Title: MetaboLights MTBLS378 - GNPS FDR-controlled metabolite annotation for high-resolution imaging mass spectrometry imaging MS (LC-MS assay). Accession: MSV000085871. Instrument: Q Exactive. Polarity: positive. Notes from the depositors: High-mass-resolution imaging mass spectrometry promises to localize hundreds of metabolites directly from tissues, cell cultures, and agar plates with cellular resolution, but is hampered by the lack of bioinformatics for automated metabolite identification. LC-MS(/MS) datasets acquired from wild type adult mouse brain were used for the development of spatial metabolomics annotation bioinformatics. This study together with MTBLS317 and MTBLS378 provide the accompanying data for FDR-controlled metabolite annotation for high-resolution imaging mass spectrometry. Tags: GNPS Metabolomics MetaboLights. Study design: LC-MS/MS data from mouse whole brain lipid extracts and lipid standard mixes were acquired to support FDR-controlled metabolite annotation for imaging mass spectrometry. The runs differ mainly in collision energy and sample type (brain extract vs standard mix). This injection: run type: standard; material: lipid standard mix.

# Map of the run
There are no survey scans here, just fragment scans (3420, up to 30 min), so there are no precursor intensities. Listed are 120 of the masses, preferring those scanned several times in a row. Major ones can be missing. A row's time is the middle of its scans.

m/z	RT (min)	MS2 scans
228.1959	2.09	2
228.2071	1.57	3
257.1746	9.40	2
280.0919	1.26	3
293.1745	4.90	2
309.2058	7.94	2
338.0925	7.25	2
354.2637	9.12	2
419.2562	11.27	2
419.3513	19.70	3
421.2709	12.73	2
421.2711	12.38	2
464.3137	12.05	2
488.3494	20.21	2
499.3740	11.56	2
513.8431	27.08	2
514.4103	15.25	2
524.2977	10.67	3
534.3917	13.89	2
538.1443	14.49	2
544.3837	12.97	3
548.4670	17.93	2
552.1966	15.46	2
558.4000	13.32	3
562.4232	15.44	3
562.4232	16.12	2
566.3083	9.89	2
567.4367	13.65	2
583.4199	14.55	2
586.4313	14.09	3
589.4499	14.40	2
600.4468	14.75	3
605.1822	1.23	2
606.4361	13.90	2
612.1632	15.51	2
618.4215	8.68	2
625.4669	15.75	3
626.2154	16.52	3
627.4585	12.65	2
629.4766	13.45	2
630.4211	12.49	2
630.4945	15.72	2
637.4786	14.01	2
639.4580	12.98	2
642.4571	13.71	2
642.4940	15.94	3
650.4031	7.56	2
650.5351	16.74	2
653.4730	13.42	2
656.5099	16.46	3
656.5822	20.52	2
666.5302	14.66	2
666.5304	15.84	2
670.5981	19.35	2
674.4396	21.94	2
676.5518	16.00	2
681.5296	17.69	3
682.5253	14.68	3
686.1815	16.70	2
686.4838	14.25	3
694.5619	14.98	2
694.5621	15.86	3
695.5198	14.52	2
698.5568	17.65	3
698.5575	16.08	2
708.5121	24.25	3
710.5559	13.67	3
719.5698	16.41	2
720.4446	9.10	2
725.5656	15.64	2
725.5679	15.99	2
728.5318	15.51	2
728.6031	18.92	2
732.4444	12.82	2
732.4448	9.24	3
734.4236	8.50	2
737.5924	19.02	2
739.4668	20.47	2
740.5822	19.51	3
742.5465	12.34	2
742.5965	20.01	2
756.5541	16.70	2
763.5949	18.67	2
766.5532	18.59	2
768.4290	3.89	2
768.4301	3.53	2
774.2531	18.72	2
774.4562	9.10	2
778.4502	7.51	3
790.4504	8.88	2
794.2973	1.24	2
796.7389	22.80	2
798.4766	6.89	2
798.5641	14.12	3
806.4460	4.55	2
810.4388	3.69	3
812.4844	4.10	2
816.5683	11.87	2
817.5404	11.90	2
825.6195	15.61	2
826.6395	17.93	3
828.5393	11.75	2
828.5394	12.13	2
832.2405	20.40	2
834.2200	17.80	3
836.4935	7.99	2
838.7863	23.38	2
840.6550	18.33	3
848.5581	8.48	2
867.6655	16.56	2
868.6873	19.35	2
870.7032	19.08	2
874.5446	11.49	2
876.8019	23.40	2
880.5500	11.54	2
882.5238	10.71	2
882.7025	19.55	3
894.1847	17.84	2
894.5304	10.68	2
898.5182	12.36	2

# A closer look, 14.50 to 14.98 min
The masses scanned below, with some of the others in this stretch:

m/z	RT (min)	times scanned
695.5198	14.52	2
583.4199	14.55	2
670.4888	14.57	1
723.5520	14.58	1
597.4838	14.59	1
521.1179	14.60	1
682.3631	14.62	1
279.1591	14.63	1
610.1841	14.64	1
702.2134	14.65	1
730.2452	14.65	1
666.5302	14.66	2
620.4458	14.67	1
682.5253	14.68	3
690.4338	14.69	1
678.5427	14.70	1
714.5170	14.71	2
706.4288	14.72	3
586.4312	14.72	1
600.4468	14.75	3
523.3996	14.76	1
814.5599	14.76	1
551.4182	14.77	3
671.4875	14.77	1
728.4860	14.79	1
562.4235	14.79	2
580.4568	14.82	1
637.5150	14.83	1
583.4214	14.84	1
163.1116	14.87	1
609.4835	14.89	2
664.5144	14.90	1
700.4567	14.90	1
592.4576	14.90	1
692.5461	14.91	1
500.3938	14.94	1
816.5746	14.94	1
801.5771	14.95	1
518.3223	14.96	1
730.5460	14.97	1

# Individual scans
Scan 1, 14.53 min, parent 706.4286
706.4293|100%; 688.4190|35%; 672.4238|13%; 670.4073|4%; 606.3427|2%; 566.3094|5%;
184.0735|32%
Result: Tentative composition C35H65NO11P+.
Fragment ions: 706.4293 precursor; 688.4190 C35H63NO10P+ (loss of H2O); 670.4073 C35H61NO9P+ (loss of 2 H2O); 606.3427 C29H53NO10P+ (loss of C6H12O); 566.3094 C26H49NO10P+ (loss of C9H16O)

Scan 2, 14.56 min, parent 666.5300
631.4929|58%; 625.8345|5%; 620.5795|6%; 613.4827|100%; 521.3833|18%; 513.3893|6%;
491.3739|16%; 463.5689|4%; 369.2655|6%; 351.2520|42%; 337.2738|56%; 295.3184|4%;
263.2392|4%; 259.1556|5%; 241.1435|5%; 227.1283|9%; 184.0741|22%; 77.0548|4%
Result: Tentative composition C39H72NO7+.
Fragment ions: 631.4929 C39H67O6+ (loss of H2O + NH3); 613.4827 C39H65O5+ (loss of 2 H2O + NH3); 521.3833 C31H53O6+ (loss of C8H19NO); 491.3739 C30H51O5+ (loss of C9H21NO2); 369.2655 C21H37O5+; 351.2520 C21H35O4+; 337.2738 C21H37O3+; 241.1435 C13H21O4+; 227.1283 C12H19O4+

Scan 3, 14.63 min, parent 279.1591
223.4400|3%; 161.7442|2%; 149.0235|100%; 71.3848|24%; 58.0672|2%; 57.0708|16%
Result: Ion C16H23O4+, likely [M+H]+ of C16H22O4; structure open. (p = 0.85). Likely class: Benzene and substituted derivatives. This scan alone may not settle the call.
Fragment ions: 149.0235 C8H5O3+ (loss of C8H18O); 57.0708 C4H9+

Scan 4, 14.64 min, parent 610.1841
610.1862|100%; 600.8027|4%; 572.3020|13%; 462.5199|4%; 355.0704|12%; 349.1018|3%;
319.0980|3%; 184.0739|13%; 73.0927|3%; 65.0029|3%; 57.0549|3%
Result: Likely siloxane background ion. This scan alone may not settle the call. (p = 0.93)

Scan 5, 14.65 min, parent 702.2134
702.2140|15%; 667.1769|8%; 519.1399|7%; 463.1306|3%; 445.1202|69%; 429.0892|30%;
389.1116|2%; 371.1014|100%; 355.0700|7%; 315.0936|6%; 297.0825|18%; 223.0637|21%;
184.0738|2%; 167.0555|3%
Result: Likely siloxane background ion. This scan alone may not settle the call. (p = 0.91)

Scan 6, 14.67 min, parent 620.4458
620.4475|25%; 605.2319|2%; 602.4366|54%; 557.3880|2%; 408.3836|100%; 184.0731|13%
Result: Formula candidates: C36H63NO5P+, score 0.21. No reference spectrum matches.

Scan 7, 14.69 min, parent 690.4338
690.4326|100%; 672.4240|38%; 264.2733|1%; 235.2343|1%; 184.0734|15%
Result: Formula candidates: C33H66NNaO10P+, score 0.35. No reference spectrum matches.

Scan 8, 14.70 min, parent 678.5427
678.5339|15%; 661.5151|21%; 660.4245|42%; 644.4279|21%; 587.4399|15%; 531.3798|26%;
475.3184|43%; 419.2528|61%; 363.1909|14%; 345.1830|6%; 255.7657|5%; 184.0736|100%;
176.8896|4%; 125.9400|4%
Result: Lipid: PC O-29:0 (C37H76NO7P, [M+H]+). Sum composition; the individual chains are not resolved.
Fragment ions: 661.5151 C37H74O7P+ (loss of NH3); 345.1830 C17H30O5P+

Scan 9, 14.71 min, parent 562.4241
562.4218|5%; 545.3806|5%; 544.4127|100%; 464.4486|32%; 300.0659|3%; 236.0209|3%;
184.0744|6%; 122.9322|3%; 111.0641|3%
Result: Losses from the precursor: H2O to 544.4127. Formula candidates: C30H61NO6P+, score 0.79. The first would be C30H60NO6P as [M+H]+. Assuming C30H61NO6P+: fragment formulas: 544.4127 C30H59NO5P+, 464.4486 C30H58NO2+. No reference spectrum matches.

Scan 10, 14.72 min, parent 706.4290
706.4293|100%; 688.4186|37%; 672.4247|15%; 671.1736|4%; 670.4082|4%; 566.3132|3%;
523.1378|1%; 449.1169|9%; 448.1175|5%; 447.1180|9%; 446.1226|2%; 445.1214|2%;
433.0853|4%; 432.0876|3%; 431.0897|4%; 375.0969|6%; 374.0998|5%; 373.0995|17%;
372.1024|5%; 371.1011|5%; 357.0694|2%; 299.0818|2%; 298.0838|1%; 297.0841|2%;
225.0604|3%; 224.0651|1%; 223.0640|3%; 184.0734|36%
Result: Tentative composition C35H65NO11P+.
Fragment ions: 706.4293 precursor; 688.4186 C35H63NO10P+ (loss of H2O); 670.4082 C35H61NO9P+ (loss of 2 H2O); 374.0998 C15H21NO8P+; 225.0604 C7H13O8+

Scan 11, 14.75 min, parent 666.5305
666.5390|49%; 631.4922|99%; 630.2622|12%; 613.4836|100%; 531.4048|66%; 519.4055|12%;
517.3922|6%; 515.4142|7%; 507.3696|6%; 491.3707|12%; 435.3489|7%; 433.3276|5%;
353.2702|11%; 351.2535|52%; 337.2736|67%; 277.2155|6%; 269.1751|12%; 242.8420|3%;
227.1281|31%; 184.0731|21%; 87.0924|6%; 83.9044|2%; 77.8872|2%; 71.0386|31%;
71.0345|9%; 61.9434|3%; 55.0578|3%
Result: Tentative composition C39H72NO7+.
Fragment ions: 666.5390 precursor; 631.4922 C39H67O6+ (loss of H2O + NH3); 613.4836 C39H65O5+ (loss of 2 H2O + NH3); 519.4055 C32H55O5+ (loss of C7H17NO2); 507.3696 C30H51O6+ (loss of C9H21NO); 435.3489 C27H47O4+; 353.2702 C21H37O4+; 351.2535 C21H35O4+; 337.2736 C21H37O3+; 277.2155 C18H29O2+; 269.1751 C15H25O4+; 227.1281 C12H19O4+

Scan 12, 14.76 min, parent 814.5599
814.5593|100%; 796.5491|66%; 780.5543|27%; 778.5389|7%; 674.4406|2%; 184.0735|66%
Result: Tentative composition C44H81NO10P+. (p = 0.83).
Fragment ions: 814.5593 precursor; 796.5491 C44H79NO9P+ (loss of H2O); 778.5389 C44H77NO8P+ (loss of 2 H2O)

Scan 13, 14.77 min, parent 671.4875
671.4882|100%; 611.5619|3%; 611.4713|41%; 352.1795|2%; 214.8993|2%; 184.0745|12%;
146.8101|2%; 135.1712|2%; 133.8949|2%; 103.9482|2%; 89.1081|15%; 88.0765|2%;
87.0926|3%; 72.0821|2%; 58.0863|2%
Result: Small ions: 89.1081 C4H13N2+, 88.0765 C4H10NO+. No formula scored well. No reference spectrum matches.

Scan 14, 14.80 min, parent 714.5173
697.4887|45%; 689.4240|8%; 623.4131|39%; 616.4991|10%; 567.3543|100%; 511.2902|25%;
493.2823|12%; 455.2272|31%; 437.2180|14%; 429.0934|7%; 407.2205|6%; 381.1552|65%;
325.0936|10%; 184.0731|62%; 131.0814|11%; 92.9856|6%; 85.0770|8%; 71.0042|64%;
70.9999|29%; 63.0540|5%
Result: Losses from the precursor: NH3 to 697.4887. Small ions: 131.0814 C5H11N2O2+. No formula scored well. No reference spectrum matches.

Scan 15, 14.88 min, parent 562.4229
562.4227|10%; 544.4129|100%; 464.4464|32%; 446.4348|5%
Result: Tentative composition C30H61NO6P+. This scan alone may not settle the call. (p = 0.66).
Fragment ions: 562.4227 precursor; 544.4129 C30H59NO5P+ (loss of H2O); 464.4464 C30H58NO2+ (loss of H3PO4)

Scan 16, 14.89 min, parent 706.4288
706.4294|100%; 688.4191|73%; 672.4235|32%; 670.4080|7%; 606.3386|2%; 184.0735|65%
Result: Tentative composition C35H65NO11P+.
Fragment ions: 706.4294 precursor; 688.4191 C35H63NO10P+ (loss of H2O); 670.4080 C35H61NO9P+ (loss of 2 H2O)

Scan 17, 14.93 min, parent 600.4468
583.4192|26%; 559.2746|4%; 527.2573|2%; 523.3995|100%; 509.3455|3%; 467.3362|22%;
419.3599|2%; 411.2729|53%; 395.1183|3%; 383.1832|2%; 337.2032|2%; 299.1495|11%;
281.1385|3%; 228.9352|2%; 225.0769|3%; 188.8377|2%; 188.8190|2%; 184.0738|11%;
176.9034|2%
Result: Losses from the precursor: NH3 to 583.4192. Formula candidates: C31H63NNaO8+, score 0.47. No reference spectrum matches.

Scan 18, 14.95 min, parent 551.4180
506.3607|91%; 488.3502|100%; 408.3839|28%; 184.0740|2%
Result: Tentative composition C28H60N2O6P+. This scan alone may not settle the call. (p = 0.54).
Fragment ions: 506.3607 C26H53NO6P+ (loss of C2H7N); 488.3502 C26H51NO5P+; 408.3839 C26H50NO2+

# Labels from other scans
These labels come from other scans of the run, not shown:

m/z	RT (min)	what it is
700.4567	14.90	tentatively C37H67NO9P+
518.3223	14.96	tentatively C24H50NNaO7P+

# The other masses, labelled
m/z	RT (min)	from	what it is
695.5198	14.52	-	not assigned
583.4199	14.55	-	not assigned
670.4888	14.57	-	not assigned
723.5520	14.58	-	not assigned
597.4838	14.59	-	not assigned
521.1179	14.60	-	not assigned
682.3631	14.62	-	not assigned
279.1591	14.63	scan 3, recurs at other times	probably C16H22O4 [M+H]+ (perhaps background, or a peak's tail)
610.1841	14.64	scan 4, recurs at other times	probably a siloxane background ion (perhaps background, or a peak's tail)
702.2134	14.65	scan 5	probably a siloxane background ion
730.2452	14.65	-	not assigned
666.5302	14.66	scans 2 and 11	tentatively C39H72NO7+
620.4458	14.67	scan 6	not assigned
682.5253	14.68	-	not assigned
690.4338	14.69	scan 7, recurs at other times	not assigned (perhaps background, or a peak's tail)
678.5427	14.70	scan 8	PC O-29:0, C37H76NO7P [M+H]+
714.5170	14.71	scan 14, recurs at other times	not assigned (perhaps background, or a peak's tail)
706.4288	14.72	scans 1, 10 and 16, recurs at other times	tentatively C35H65NO11P+ (perhaps background, or a peak's tail)
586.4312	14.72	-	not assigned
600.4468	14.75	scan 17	not assigned
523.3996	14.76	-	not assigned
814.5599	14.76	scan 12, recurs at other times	tentatively C44H81NO10P+ (perhaps background, or a peak's tail)
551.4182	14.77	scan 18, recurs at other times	tentatively C28H60N2O6P+ (perhaps background, or a peak's tail)
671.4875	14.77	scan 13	not assigned
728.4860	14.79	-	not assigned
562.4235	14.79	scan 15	tentatively C30H61NO6P+
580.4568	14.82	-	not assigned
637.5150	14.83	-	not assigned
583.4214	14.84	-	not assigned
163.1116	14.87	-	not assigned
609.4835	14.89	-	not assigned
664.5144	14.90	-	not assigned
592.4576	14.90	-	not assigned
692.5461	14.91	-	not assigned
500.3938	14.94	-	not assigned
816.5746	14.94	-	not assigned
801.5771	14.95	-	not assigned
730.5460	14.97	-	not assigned